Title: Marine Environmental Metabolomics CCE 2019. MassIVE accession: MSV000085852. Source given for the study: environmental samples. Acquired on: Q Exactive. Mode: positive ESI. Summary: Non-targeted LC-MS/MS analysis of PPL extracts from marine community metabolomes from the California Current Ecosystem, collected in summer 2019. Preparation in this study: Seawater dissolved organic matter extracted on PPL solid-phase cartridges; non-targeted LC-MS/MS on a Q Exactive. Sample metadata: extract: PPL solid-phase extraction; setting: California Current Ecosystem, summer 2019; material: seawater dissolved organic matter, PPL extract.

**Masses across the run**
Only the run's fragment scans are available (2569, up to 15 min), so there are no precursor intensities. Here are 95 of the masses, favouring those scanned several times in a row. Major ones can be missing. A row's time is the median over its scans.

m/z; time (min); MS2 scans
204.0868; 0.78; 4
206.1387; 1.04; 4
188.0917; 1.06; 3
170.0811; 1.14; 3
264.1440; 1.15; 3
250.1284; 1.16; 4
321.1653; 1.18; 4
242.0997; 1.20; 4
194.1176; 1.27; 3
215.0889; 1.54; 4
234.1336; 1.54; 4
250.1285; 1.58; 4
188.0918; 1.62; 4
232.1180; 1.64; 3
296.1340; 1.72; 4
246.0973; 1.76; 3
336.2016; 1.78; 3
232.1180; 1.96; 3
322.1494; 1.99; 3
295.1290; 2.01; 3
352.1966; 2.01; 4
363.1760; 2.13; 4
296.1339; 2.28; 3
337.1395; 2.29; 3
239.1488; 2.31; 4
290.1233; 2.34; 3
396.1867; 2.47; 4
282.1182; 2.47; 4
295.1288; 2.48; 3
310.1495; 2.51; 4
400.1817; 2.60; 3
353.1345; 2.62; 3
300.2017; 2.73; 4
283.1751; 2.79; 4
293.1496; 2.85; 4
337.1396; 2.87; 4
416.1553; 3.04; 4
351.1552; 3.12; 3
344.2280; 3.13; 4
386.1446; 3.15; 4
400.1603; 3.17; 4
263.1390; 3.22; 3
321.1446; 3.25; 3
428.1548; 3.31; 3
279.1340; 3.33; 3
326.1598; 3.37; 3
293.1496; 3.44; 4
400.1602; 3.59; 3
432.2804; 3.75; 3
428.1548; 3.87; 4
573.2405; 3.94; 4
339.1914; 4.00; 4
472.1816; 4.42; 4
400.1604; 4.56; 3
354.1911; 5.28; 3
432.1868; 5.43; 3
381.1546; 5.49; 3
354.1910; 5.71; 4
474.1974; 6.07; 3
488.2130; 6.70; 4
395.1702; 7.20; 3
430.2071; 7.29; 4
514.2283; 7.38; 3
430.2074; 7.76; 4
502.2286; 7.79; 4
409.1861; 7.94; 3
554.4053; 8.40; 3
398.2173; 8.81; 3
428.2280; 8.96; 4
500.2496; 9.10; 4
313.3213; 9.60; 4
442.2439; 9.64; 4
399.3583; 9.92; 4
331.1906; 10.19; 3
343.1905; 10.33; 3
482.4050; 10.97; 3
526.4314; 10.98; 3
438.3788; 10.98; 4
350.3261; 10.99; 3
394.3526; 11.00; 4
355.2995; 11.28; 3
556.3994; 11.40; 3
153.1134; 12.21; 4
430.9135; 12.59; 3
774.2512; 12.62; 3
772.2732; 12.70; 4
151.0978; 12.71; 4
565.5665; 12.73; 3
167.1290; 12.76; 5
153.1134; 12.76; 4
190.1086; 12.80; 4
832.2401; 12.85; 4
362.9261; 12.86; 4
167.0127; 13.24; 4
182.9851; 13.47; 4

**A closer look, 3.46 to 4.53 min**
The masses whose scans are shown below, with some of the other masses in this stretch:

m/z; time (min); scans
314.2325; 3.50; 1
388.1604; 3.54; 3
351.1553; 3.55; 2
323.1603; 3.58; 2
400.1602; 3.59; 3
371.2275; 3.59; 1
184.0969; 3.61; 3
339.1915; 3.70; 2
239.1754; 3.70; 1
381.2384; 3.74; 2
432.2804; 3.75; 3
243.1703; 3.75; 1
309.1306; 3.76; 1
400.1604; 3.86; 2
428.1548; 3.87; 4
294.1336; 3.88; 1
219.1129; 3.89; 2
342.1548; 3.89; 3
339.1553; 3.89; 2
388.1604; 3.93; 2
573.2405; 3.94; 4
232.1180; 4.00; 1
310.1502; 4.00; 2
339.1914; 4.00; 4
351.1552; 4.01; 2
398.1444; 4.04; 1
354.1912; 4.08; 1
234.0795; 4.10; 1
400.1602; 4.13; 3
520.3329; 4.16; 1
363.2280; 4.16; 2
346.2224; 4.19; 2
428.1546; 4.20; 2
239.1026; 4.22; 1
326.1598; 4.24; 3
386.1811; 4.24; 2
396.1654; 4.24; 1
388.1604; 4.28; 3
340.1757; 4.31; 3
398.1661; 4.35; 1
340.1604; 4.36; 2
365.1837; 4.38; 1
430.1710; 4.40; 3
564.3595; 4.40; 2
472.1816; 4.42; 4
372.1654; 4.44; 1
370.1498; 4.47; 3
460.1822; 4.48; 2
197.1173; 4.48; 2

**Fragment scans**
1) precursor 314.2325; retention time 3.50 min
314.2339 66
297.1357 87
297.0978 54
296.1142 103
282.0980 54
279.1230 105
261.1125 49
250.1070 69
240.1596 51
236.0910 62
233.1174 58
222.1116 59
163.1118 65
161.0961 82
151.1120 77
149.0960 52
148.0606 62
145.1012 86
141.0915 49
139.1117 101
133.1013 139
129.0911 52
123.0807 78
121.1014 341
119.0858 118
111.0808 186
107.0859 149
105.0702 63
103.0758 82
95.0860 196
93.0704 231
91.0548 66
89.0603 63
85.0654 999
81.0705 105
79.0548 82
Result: C17H32NO4+; most likely C17H28O4 as [M+NH4]+. No structure assigned.
Annotated peaks:
314.2339 = C17H32NO4+ (precursor)
240.1596 = C13H22NO3+ loss of C4H10O
163.1118 = C11H15O+
161.0961 = C11H13O+
151.1120 = C10H15O+
149.0960 = C10H13O+
145.1012 = C11H13+
141.0915 = C8H13O2+
139.1117 = C9H15O+
133.1013 = C10H13+
129.0911 = C7H13O2+
123.0807 = C8H11O+
121.1014 = C9H13+
119.0858 = C9H11+
111.0808 = C7H11O+
107.0859 = C8H11+
105.0702 = C8H9+
103.0758 = C5H11O2+
95.0860 = C7H11+
93.0704 = C7H9+
91.0548 = C7H7+
85.0654 = C5H9O+
81.0705 = C6H9+
79.0548 = C6H7+

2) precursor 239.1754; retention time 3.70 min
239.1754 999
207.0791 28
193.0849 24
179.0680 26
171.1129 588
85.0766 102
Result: Ion formula probably C13H23N2O2+. This ion alone may not settle the call.
Annotated peaks:
239.1754 = C13H23N2O2+ (precursor)
171.1129 = C8H15N2O2+ loss of C5H8
85.0766 = C4H9N2+

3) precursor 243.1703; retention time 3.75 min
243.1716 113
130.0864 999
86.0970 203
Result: Ion formula probably C12H23N2O3+.
Annotated peaks:
243.1716 = C12H23N2O3+ (precursor)
130.0864 = C6H12NO2+
86.0970 = C5H12N+

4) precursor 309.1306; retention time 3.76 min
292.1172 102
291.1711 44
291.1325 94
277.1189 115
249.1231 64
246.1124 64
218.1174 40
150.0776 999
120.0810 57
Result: C12H17N6O4+; most likely C12H16N6O4 as [M+H]+. No structure assigned.
Annotated peaks:
150.0776 = C6H8N5+
120.0810 = C8H10N+

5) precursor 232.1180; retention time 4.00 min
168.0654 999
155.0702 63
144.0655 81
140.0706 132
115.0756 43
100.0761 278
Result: C10H18NO5+; most likely C10H17NO5 as [M+H]+. No structure assigned.
Annotated peaks:
168.0654 = C8H10NO3+
155.0702 = C8H11O3+ loss of C2H7NO2
144.0655 = C6H10NO3+ loss of C4H8O2
140.0706 = C7H10NO2+ loss of C3H8O3
115.0756 = C6H11O2+
100.0761 = C5H10NO+

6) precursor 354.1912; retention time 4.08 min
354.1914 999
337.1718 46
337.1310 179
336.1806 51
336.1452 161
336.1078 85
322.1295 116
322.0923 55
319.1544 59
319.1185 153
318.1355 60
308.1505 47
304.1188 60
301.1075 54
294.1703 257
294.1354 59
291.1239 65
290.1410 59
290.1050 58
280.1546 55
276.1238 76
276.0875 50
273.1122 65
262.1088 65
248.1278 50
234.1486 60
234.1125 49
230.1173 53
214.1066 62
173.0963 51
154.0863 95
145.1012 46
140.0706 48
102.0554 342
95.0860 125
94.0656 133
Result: Ion formula probably C18H28NO6+.
Annotated peaks:
354.1914 = C18H28NO6+ (precursor)
336.1806 = C18H26NO5+ loss of H2O
319.1544 = C18H23O5+ loss of H2O + NH3
308.1505 = C16H22NO5+ loss of C2H6O
294.1703 = C16H24NO4+ loss of C2H4O2
294.1354 = C15H20NO5+ loss of C3H8O
291.1239 = C16H19O5+
280.1546 = C15H22NO4+ loss of C3H6O2
276.1238 = C15H18NO4+
273.1122 = C16H17O4+
248.1278 = C14H18NO3+
234.1486 = C14H20NO2+
234.1125 = C13H16NO3+
173.0963 = C12H13O+
154.0863 = C8H12NO2+
145.1012 = C11H13+
140.0706 = C7H10NO2+
102.0554 = C4H8NO2+
95.0860 = C7H11+
94.0656 = C6H8N+

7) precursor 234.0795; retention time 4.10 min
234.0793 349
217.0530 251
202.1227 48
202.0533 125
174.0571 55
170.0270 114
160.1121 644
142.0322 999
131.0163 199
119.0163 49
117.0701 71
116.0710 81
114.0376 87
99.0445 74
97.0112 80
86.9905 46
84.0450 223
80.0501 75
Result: C9H16NO4S+; most likely C9H15NO4S as [M+H]+. No structure assigned. Class: Carboxylic acids and derivatives.
Annotated peaks:
234.0793 = C9H16NO4S+ (precursor)
217.0530 = C9H13O4S+ loss of NH3
202.0533 = C8H12NO3S+ loss of CH4O
170.0270 = C7H8NO2S+
142.0322 = C6H8NOS+ loss of C3H8O3
131.0163 = C5H7O2S+
119.0163 = C4H7O2S+
117.0701 = C9H9+
116.0710 = C5H10NO2+
114.0376 = C5H8NS+
99.0445 = C5H7O2+
97.0112 = C5H5S+
86.9905 = C3H3OS+
84.0450 = C4H6NO+
80.0501 = C5H6N+

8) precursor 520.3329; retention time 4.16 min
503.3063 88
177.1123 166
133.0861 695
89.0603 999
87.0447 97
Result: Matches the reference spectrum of undecaethylene glycol. Formula C22H46O12, ion [M+NH4]+, structure O(CCO)CCOCCOCCOCCOCCOCCOCCOCCOCCOCCO.
Annotated peaks:
503.3063 = C22H47O12+ loss of NH3
177.1123 = C8H17O4+ from *CCOCCOCCOCCO
133.0861 = C6H13O3+ from *CCOCCOCCO
89.0603 = C4H9O2+ from *CCOCCO
87.0447 = C4H7O2+

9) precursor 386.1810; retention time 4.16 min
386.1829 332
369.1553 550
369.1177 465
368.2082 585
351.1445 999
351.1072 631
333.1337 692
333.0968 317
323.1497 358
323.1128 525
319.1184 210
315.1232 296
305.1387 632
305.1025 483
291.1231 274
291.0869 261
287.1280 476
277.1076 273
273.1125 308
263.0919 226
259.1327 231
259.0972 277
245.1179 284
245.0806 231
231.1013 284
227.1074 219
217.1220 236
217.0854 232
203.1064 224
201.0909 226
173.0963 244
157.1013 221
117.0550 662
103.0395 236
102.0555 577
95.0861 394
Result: Ion formula C18H28NO8+; adduct and structure open.
Annotated peaks:
386.1829 = C18H28NO8+ (precursor)
369.1553 = C18H25O8+ loss of NH3
351.1445 = C18H23O7+ loss of H2O + NH3
333.1337 = C18H21O6+ loss of 2 H2O + NH3
323.1497 = C17H23O6+ loss of CH5NO2
323.1128 = C16H19O7+
319.1184 = C17H19O6+
315.1232 = C18H19O5+
305.1387 = C17H21O5+
305.1025 = C16H17O6+
291.1231 = C16H19O5+
291.0869 = C15H15O6+
287.1280 = C17H19O4+
277.1076 = C15H17O5+
273.1125 = C16H17O4+
259.1327 = C16H19O3+
259.0972 = C15H15O4+
245.1179 = C15H17O3+
227.1074 = C15H15O2+
217.1220 = C14H17O2+
203.1064 = C13H15O2+
201.0909 = C13H13O2+
173.0963 = C12H13O+
157.1013 = C12H13+
117.0550 = C5H9O3+
103.0395 = C4H7O3+
95.0861 = C7H11+

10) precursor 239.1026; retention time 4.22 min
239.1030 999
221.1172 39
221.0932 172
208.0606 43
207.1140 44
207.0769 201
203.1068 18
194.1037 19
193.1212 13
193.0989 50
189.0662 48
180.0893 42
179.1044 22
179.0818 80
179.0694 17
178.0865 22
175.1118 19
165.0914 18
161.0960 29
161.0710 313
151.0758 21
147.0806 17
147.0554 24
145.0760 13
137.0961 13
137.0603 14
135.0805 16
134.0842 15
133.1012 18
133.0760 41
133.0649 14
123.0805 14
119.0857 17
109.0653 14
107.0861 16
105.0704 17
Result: Ion formula C11H15N2O4+; adduct and structure open.
Annotated peaks:
239.1030 = C11H15N2O4+ (precursor)
221.0932 = C11H13N2O3+ loss of H2O
208.0606 = C10H10NO4+ loss of CH5N
207.0769 = C10H11N2O3+ loss of CH4O
189.0662 = C10H9N2O2+
180.0893 = C9H12N2O2+•
179.0818 = C9H11N2O2+ loss of C2H4O2
178.0865 = C10H12NO2+ loss of CH3NO2
165.0914 = C10H13O2+ loss of CH2N2O2
161.0710 = C9H9N2O+ loss of C2H6O3
151.0758 = C9H11O2+ loss of C2H4N2O2
147.0806 = C10H11O+ loss of CH4N2O3
147.0554 = C8H7N2O+ loss of C3H8O3
145.0760 = C9H9N2+ loss of C2H6O4
137.0961 = C9H13O+
137.0603 = C8H9O2+
135.0805 = C9H11O+
133.1012 = C10H13+
133.0760 = C8H9N2+
133.0649 = C9H9O+
123.0805 = C8H11O+
119.0857 = C9H11+
109.0653 = C7H9O+
107.0861 = C8H11+
105.0704 = C8H9+

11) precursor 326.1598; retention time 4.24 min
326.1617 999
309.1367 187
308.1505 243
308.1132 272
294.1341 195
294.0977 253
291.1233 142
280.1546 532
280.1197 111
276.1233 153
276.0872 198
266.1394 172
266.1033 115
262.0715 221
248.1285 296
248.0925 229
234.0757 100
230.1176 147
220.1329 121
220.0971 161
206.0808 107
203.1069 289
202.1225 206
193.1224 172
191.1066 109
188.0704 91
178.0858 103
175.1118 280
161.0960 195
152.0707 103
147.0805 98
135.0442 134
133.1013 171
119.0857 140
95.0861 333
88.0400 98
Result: C16H24NO6+; most likely C16H23NO6 as [M+H]+. No structure assigned.
Annotated peaks:
326.1617 = C16H24NO6+ (precursor)
308.1505 = C16H22NO5+ loss of H2O
294.1341 = C15H20NO5+ loss of CH4O
291.1233 = C16H19O5+ loss of H2O + NH3
280.1546 = C15H22NO4+ loss of CH2O2
280.1197 = C14H18NO5+ loss of C2H6O
276.1233 = C15H18NO4+
266.1394 = C14H20NO4+ loss of C2H4O2
266.1033 = C13H16NO5+ loss of C3H8O
248.1285 = C14H18NO3+ loss of C2H6O3
248.0925 = C13H14NO4+
230.1176 = C14H16NO2+
220.0971 = C12H14NO3+
203.1069 = C13H15O2+
202.1225 = C13H16NO+
193.1224 = C12H17O2+
191.1066 = C12H15O2+
175.1118 = C12H15O+
161.0960 = C11H13O+
152.0707 = C8H10NO2+
147.0805 = C10H11O+
135.0442 = C8H7O2+
133.1013 = C10H13+
119.0857 = C9H11+
95.0861 = C7H11+
88.0400 = C3H6NO2+

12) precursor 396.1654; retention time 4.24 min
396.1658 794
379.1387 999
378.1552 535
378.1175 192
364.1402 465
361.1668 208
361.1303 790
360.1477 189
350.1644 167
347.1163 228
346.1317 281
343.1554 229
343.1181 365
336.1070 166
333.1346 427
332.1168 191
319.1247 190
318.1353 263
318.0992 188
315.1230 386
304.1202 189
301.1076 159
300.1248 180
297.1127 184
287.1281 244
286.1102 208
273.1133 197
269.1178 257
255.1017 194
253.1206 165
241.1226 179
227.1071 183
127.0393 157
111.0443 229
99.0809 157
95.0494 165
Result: Ion formula C19H26NO8+; adduct and structure open.
Annotated peaks:
396.1658 = C19H26NO8+ (precursor)
379.1387 = C19H23O8+ loss of NH3
378.1552 = C19H24NO7+ loss of H2O
364.1402 = C18H22NO7+ loss of CH4O
361.1303 = C19H21O7+ loss of H2O + NH3
343.1181 = C19H19O6+ loss of 2 H2O + NH3
333.1346 = C18H21O6+ loss of CH5NO2
318.1353 = C17H20NO5+ loss of C2H6O3
318.0992 = C16H16NO6+
315.1230 = C18H19O5+
304.1202 = C16H18NO5+ loss of C3H8O3
301.1076 = C17H17O5+
300.1248 = C17H18NO4+
297.1127 = C18H17O4+
287.1281 = C17H19O4+
273.1133 = C16H17O4+
269.1178 = C17H17O3+
255.1017 = C16H15O3+
241.1226 = C16H17O2+
227.1071 = C15H15O2+
127.0393 = C6H7O3+
111.0443 = C6H7O2+
99.0809 = C6H11O+
95.0494 = C6H7O+

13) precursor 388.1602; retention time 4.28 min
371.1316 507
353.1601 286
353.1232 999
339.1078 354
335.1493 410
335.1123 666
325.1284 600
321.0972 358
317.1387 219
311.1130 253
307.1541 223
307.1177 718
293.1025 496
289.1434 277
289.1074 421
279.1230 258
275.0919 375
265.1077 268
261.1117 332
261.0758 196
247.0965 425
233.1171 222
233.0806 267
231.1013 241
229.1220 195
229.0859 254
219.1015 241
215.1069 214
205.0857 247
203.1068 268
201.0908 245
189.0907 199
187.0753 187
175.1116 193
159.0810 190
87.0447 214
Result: C17H26NO9+; most likely C17H22O9 as [M+NH4]+. No structure assigned.
Annotated peaks:
353.1232 = C17H21O8+ loss of H2O + NH3
339.1078 = C16H19O8+
335.1123 = C17H19O7+ loss of 2 H2O + NH3
325.1284 = C16H21O7+ loss of CH5NO2
321.0972 = C16H17O7+
311.1130 = C15H19O7+ loss of C2H7NO2
307.1177 = C16H19O6+
293.1025 = C15H17O6+
289.1074 = C16H17O5+
279.1230 = C15H19O5+
275.0919 = C15H15O5+
265.1077 = C14H17O5+
261.0758 = C14H13O5+
247.0965 = C14H15O4+
233.1171 = C14H17O3+
231.1013 = C14H15O3+
229.0859 = C14H13O3+
219.1015 = C13H15O3+
215.1069 = C14H15O2+
205.0857 = C12H13O3+
203.1068 = C13H15O2+
201.0908 = C13H13O2+
189.0907 = C12H13O2+
187.0753 = C12H11O2+
175.1116 = C12H15O+
159.0810 = C11H11O+
87.0447 = C4H7O2+

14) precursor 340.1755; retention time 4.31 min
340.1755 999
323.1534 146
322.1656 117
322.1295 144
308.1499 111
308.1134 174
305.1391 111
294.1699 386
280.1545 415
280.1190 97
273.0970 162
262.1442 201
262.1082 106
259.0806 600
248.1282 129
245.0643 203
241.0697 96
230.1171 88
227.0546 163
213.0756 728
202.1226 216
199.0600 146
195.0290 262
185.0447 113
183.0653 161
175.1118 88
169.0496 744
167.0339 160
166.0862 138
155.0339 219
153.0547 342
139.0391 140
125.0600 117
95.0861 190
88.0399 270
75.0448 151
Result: Ion formula C17H26NO6+; adduct and structure open.
Annotated peaks:
340.1755 = C17H26NO6+ (precursor)
322.1656 = C17H24NO5+ loss of H2O
308.1499 = C16H22NO5+ loss of CH4O
305.1391 = C17H21O5+ loss of H2O + NH3
294.1699 = C16H24NO4+ loss of CH2O2
280.1545 = C15H22NO4+ loss of C2H4O2
280.1190 = C14H18NO5+ loss of C3H8O
262.1442 = C15H20NO3+ loss of C2H6O3
262.1082 = C14H16NO4+
248.1282 = C14H18NO3+ loss of C3H8O3
213.0756 = C10H13O5+
202.1226 = C13H16NO+
199.0600 = C9H11O5+
195.0290 = C9H7O5+
185.0447 = C8H9O5+
183.0653 = C9H11O4+
175.1118 = C12H15O+
169.0496 = C8H9O4+
167.0339 = C8H7O4+
166.0862 = C9H12NO2+
155.0339 = C7H7O4+
153.0547 = C8H9O3+
139.0391 = C7H7O3+
125.0600 = C7H9O2+
95.0861 = C7H11+
88.0399 = C3H6NO2+
75.0448 = C3H7O2+

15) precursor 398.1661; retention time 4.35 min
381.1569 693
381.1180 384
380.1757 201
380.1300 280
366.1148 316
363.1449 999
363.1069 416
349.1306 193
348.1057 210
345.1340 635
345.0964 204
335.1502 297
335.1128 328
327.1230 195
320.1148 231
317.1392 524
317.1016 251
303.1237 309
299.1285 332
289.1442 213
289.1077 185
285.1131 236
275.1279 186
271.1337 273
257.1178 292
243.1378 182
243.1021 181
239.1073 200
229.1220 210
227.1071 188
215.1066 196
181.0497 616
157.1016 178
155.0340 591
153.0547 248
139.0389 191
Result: Ion formula probably C15H28NO11+. This scan alone may not settle the call. Some main peaks are unassigned, so the spectrum may be mixed.

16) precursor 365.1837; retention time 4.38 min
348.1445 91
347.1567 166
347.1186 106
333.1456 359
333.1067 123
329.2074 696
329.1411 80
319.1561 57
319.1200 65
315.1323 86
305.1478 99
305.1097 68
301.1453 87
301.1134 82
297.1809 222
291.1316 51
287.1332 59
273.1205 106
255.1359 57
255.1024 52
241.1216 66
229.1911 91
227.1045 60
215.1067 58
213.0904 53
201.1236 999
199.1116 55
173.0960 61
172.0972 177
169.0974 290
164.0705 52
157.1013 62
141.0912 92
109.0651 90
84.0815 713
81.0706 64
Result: Precursor loses HCl to 329.2074. Small ions: 157.1013 C12H13+, 109.0651 C7H9O+, 84.0815 C5H10N+, 81.0706 C6H9+. Often a marker: 84.0815 (lysine or pipecolate immonium); isomers are possible.

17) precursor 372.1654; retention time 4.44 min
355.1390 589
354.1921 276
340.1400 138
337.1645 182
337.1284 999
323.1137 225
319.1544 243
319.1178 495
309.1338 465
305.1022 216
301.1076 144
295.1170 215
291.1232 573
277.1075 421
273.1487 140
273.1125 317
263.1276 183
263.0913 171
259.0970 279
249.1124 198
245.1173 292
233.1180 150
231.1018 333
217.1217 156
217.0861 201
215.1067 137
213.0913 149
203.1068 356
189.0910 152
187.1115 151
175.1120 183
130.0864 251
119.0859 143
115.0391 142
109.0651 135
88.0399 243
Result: Ion formula C17H26NO8+; adduct and structure open.
Annotated peaks:
355.1390 = C17H23O8+ loss of NH3
340.1400 = C16H22NO7+ loss of CH4O
337.1284 = C17H21O7+ loss of H2O + NH3
323.1137 = C16H19O7+
319.1178 = C17H19O6+ loss of 2 H2O + NH3
309.1338 = C16H21O6+ loss of CH5NO2
305.1022 = C16H17O6+
301.1076 = C17H17O5+
291.1232 = C16H19O5+
277.1075 = C15H17O5+
273.1125 = C16H17O4+
263.1276 = C15H19O4+
263.0913 = C14H15O5+
259.0970 = C15H15O4+
249.1124 = C14H17O4+
245.1173 = C15H17O3+
233.1180 = C14H17O3+
231.1018 = C14H15O3+
215.1067 = C14H15O2+
213.0913 = C14H13O2+
203.1068 = C13H15O2+
189.0910 = C12H13O2+
187.1115 = C13H15O+
175.1120 = C12H15O+
119.0859 = C9H11+
115.0391 = C5H7O3+
109.0651 = C7H9O+

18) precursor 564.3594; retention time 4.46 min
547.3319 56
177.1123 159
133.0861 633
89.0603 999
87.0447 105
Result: Tentative: dodecaethylene glycol (C24H50O13, [M+NH4]+), OCCOCCOCCOCCOCCOCCOCCOCCOCCOCCOCCOCCO, or a close isomer.
Annotated peaks:
547.3319 = C24H51O13+ loss of NH3
177.1123 = C8H17O4+
133.0861 = C6H13O3+
89.0603 = C4H9O2+
87.0447 = C4H7O2+

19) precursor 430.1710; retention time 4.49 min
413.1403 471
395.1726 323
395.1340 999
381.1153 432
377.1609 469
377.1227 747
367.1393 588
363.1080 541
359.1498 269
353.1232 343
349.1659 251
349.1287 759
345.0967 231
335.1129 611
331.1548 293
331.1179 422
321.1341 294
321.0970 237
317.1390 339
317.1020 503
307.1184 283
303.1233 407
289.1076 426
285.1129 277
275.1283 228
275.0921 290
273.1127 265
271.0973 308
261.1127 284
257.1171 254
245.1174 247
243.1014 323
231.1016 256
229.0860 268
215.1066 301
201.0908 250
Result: C19H28NO10+; most likely C19H24O10 as [M+NH4]+. No structure assigned.
Annotated peaks:
395.1340 = C19H23O9+ loss of H2O + NH3
377.1227 = C19H21O8+ loss of 2 H2O + NH3
367.1393 = C18H23O8+ loss of CH5NO2
363.1080 = C18H19O8+
353.1232 = C17H21O8+ loss of C2H7NO2
349.1287 = C18H21O7+
345.0967 = C18H17O7+
335.1129 = C17H19O7+
331.1179 = C18H19O6+
321.1341 = C17H21O6+
321.0970 = C16H17O7+
317.1390 = C18H21O5+
317.1020 = C17H17O6+
307.1184 = C16H19O6+
303.1233 = C17H19O5+
289.1076 = C16H17O5+
285.1129 = C17H17O4+
275.1283 = C16H19O4+
273.1127 = C16H17O4+
271.0973 = C16H15O4+
261.1127 = C15H17O4+
257.1171 = C16H17O3+
245.1174 = C15H17O3+
231.1016 = C14H15O3+
229.0860 = C14H13O3+
215.1066 = C14H15O2+
201.0908 = C13H13O2+

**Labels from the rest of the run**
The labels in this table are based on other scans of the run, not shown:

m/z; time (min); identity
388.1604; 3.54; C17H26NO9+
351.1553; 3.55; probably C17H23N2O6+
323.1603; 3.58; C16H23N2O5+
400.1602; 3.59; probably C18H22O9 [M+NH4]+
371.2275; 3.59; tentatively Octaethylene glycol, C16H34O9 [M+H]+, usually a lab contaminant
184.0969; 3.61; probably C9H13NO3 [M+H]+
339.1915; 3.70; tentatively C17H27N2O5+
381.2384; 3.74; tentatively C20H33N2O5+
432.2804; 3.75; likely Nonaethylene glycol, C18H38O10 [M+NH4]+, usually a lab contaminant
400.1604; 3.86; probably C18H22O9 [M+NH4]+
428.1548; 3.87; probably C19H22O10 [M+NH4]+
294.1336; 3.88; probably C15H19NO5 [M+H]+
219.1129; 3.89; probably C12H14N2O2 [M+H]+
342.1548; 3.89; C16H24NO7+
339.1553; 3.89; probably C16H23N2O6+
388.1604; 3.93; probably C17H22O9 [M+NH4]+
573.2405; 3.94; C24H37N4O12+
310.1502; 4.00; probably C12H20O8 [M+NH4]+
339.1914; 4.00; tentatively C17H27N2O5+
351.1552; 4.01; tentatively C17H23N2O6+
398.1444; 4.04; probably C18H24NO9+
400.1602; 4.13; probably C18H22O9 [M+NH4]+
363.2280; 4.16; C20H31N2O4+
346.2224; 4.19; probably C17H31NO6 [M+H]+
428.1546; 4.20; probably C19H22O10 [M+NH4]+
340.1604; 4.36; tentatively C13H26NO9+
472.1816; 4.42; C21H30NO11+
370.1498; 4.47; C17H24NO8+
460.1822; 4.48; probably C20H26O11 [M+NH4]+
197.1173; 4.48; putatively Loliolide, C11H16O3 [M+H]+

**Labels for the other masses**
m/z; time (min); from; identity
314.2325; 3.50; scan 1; probably C17H28O4 [M+NH4]+
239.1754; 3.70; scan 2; tentatively C13H23N2O2+
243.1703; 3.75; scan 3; tentatively C12H23N2O3+
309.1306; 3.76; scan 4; probably C12H16N6O4 [M+H]+
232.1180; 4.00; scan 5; probably C10H17NO5 [M+H]+
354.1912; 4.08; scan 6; tentatively C18H28NO6+
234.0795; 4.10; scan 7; probably C9H15NO4S [M+H]+
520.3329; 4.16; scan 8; putatively undecaethylene glycol, C22H46O12 [M+NH4]+, usually a lab contaminant
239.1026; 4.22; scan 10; C11H15N2O4+
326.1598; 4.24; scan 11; probably C16H23NO6 [M+H]+
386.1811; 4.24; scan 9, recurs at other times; C18H28NO8+ (perhaps background, or a peak's tail)
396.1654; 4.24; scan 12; C19H26NO8+
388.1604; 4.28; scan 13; probably C17H22O9 [M+NH4]+
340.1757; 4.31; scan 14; C17H26NO6+
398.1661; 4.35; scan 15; tentatively C15H28NO11+ (the spectrum may be mixed)
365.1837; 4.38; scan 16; no label
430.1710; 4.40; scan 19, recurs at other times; probably C19H24O10 [M+NH4]+ (perhaps background, or a peak's tail)
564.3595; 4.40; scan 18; tentatively dodecaethylene glycol or an isomer, C24H50O13 [M+NH4]+, usually a lab contaminant
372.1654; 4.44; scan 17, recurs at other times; C17H26NO8+ (perhaps background, or a peak's tail)